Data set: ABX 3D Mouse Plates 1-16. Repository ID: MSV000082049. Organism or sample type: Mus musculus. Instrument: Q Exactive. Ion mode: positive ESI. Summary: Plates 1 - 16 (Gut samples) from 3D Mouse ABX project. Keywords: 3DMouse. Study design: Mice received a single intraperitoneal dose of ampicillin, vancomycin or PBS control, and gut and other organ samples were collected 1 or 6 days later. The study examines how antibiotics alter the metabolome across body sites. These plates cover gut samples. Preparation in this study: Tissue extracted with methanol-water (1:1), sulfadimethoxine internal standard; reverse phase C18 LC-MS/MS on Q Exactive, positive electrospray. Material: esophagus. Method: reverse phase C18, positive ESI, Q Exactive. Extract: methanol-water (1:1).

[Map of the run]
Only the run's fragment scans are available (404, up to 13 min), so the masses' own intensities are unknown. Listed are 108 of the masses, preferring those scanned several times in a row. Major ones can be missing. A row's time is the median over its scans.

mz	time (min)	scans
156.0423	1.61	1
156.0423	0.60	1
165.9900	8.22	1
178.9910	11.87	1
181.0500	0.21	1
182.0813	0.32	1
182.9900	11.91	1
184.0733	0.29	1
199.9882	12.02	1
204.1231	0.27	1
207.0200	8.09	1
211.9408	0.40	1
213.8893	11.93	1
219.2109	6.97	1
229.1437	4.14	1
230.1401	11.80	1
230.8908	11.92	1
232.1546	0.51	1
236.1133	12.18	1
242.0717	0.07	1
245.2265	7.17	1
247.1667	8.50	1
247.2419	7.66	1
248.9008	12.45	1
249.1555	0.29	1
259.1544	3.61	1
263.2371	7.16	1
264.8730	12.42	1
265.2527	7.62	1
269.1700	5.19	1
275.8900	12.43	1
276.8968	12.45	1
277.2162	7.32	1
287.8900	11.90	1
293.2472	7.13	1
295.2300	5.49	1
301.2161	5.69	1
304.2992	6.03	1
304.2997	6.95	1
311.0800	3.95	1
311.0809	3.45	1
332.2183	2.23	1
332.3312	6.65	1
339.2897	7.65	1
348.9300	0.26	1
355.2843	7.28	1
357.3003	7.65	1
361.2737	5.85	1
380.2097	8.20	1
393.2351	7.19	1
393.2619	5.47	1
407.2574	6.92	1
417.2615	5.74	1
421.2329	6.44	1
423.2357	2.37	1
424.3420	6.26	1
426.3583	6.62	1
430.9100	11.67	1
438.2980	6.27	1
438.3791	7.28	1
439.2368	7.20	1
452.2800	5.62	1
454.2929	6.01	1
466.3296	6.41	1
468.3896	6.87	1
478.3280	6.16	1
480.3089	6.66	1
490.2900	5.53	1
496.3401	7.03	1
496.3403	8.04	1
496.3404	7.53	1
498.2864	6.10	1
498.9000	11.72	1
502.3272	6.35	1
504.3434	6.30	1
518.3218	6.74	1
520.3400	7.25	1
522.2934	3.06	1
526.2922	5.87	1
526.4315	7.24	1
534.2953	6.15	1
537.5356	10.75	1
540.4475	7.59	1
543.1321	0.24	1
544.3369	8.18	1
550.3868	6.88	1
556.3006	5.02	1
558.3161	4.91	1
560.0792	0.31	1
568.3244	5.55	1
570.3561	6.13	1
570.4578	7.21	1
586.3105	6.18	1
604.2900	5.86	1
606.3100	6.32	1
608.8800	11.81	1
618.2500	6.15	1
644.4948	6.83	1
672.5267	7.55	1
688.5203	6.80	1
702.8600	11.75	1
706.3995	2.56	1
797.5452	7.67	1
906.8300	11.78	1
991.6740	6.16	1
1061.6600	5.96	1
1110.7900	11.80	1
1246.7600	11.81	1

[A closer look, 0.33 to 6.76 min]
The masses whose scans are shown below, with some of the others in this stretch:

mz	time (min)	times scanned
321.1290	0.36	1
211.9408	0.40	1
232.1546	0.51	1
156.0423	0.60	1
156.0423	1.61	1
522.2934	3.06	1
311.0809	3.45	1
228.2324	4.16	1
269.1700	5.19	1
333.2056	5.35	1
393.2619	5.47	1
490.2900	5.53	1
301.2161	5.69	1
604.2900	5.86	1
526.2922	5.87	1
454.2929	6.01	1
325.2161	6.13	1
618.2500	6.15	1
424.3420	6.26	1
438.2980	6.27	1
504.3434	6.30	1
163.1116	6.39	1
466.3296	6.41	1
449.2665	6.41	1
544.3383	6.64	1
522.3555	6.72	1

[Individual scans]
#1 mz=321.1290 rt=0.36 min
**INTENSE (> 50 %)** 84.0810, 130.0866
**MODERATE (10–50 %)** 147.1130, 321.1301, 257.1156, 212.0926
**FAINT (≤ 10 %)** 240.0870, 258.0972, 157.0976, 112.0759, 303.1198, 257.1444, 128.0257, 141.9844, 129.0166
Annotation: Ion C12H21N2O8+, likely [M+H]+ of C12H20N2O8; structure open.
Assigned peaks: m/z 84.0810 C5H10N+; m/z 112.0759 C6H10NO+; m/z 130.0866 C6H12NO2+ (loss of C6H9NO6); m/z 147.1130 C6H15N2O2+ (loss of C6H6O6); m/z 157.0976 C7H13N2O2+ (loss of C5H8O6); m/z 212.0926 C10H14NO4+ (loss of C2H7NO4); m/z 240.0870 C11H14NO5+; m/z 258.0972 C11H16NO6+ (loss of CH5NO2); m/z 303.1198 C12H19N2O7+ (loss of H2O); m/z 321.1301 C12H21N2O8+ precursor
Possible structures for C12H20N2O8 [M+H]+ (probability): NC(CCCCNC(=O)C(O)(CC(=O)O)CC(=O)O)C(=O)O, p=0.16; NCCCCC(NC(=O)C(O)(CC(=O)O)CC(=O)O)C(=O)O (in silico), p=0.03; NCCCCC(N)C(=O)OC(=O)CC(O)(CC(=O)O)C(=O)O, p=0.03; NC(CCCCNC(=O)CC(O)(CC(=O)O)C(=O)O)C(=O)O (in silico), p=0.03; none of these, p=0.75

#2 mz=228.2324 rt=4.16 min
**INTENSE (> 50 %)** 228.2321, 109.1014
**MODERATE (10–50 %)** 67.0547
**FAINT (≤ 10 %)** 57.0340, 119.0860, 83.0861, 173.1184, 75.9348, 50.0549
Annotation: The ion is C14H30NO+.
Assigned peaks: m/z 57.0340 C3H5O+ (loss of C11H25N); m/z 67.0547 C5H7+; m/z 83.0861 C6H11+ (loss of C8H19NO); m/z 109.1014 C8H13+; m/z 228.2321 C14H30NO+ precursor

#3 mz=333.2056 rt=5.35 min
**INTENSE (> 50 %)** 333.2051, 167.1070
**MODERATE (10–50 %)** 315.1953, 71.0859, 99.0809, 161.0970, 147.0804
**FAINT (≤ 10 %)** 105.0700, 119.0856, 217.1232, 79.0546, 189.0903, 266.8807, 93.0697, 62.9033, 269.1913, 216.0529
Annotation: The ion is C20H29O4+.
Assigned peaks: m/z 71.0859 C5H11+; m/z 79.0546 C6H7+; m/z 93.0697 C7H9+; m/z 99.0809 C6H11O+; m/z 105.0700 C8H9+; m/z 119.0856 C9H11+; m/z 147.0804 C10H11O+ (loss of C10H18O3); m/z 161.0970 C11H13O+ (loss of C9H16O3); m/z 167.1070 C10H15O2+ (loss of C10H14O2); m/z 217.1232 C14H17O2+ (loss of C6H12O2); m/z 269.1913 C19H25O+ (loss of CH2O2 + H2O); m/z 315.1953 C20H27O3+ (loss of H2O); m/z 333.2051 C20H29O4+ precursor

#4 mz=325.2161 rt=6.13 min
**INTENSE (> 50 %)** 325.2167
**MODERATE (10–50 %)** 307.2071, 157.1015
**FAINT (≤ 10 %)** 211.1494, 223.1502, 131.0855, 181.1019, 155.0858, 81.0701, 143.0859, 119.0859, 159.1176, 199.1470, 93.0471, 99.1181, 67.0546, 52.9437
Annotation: The ion is C22H29O2+.
Assigned peaks: m/z 67.0546 C5H7+; m/z 81.0701 C6H9+; m/z 119.0859 C9H11+; m/z 131.0855 C10H11+ (loss of C12H18O2); m/z 143.0859 C11H11+ (loss of C11H18O2); m/z 155.0858 C12H11+ (loss of C10H18O2); m/z 157.1015 C12H13+ (loss of C10H16O2); m/z 159.1176 C12H15+ (loss of C10H14O2); m/z 181.1019 C14H13+ (loss of C8H16O2); m/z 211.1494 C16H19+ (loss of C6H10O2); m/z 307.2071 C22H27O+ (loss of H2O); m/z 325.2167 C22H29O2+ precursor

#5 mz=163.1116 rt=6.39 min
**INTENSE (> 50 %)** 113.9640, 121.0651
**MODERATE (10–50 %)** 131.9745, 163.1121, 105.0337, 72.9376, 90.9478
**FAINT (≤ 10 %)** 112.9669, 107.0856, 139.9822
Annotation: Best ion formula, uncertain: C11H15O+. Much of the strong signal is not assigned to this ion.

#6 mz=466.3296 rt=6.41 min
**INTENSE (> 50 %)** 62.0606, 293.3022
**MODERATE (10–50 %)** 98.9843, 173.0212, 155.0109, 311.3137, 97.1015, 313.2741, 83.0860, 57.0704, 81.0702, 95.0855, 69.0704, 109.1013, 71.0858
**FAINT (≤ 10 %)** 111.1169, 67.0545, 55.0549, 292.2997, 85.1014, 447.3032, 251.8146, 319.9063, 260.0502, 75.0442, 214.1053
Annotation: Probably LPE O-18:1, C23H48NO6P, as [M+H]+.
Assigned peaks: m/z 55.0549 C4H7+; m/z 57.0704 C4H9+; m/z 62.0606 C2H8NO+; m/z 67.0545 C5H7+; m/z 69.0704 C5H9+; m/z 71.0858 C5H11+; m/z 75.0442 C3H7O2+; m/z 81.0702 C6H9+; m/z 83.0860 C6H11+; m/z 85.1014 C6H13+; m/z 95.0855 C7H11+; m/z 97.1015 C7H13+; m/z 98.9843 H4O4P+; m/z 109.1013 C8H13+; m/z 111.1169 C8H15+; m/z 155.0109 C3H8O5P+; m/z 173.0212 C3H10O6P+; m/z 292.2997 C20H38N+; m/z 313.2741 C19H37O3+ (loss of C4H12NO3P)

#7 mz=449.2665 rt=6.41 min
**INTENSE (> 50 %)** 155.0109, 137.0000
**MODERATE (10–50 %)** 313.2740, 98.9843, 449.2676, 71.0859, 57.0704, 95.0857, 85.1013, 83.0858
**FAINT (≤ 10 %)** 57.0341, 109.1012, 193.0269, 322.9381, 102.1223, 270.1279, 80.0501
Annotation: Best ion formula, uncertain: C22H42O7P+. Another ion of the same compound would help confirm this.
Assigned peaks: m/z 57.0341 C3H5O+; m/z 57.0704 C4H9+; m/z 71.0859 C5H11+; m/z 83.0858 C6H11+; m/z 85.1013 C6H13+; m/z 95.0857 C7H11+; m/z 98.9843 H4O4P+; m/z 109.1012 C8H13+; m/z 137.0000 C3H6O4P+; m/z 155.0109 C3H8O5P+; m/z 193.0269 C6H10O5P+; m/z 313.2740 C19H37O3+ (loss of C3H5O4P); m/z 449.2676 C22H42O7P+ precursor

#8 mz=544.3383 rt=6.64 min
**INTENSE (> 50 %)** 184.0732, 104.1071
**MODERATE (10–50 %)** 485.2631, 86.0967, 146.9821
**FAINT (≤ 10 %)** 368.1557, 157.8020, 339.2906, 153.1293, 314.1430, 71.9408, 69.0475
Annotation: The ion is C26H52NNaO7P+.
Assigned peaks: m/z 86.0967 C5H12N+; m/z 104.1071 C5H14NO+; m/z 146.9821 C2H5NaO4P+; m/z 339.2906 C21H39O3+; m/z 485.2631 C23H43NaO7P+ (loss of C3H9N)

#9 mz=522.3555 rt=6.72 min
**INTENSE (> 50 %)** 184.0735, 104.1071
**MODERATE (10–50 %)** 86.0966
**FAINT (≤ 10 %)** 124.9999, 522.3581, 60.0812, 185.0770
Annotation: lysophosphatidylcholine; LPC 18:1; C26H52NO7P; [M+H]+.
Assigned peaks: m/z 60.0812 C3H10N+; m/z 86.0966 C5H12N+; m/z 104.1071 C5H14NO+; m/z 124.9999 C2H6O4P+; m/z 184.0735 C5H15NO4P+; m/z 522.3581 C26H53NO7P+ precursor

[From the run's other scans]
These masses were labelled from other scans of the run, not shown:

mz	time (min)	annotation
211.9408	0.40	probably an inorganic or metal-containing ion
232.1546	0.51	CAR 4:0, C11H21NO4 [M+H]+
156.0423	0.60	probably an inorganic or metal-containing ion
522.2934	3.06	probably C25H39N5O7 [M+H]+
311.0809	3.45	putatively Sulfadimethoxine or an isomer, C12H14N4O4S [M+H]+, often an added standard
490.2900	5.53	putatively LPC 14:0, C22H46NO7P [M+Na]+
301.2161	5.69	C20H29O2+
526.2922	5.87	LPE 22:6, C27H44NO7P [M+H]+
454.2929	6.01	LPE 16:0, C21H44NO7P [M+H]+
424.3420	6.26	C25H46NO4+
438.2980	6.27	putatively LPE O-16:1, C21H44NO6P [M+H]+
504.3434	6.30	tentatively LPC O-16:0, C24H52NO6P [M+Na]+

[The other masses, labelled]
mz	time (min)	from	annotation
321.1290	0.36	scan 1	probably C12H20N2O8 [M+H]+
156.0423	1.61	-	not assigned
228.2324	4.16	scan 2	C14H30NO+
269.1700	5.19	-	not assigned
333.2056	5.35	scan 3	C20H29O4+
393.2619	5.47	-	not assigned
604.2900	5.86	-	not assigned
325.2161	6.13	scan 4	C22H29O2+
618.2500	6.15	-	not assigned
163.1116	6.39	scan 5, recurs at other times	tentatively C11H15O+ (the spectrum may be mixed) (perhaps background, or a peak's tail)
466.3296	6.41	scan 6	likely LPE O-18:1, C23H48NO6P [M+H]+
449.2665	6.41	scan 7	tentatively C22H42O7P+
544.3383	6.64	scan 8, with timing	probably [M+Na]+ of the molecule that gives 522.3555 (LPC 18:1)
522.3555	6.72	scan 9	LPC 18:1, C26H52NO7P [M+H]+

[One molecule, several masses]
- At 6.72 min, 2 masses probably come from one molecule, LPC 18:1 (C26H52NO7P): 522.3555 [M+H]+ and 544.3383 [M+Na]+.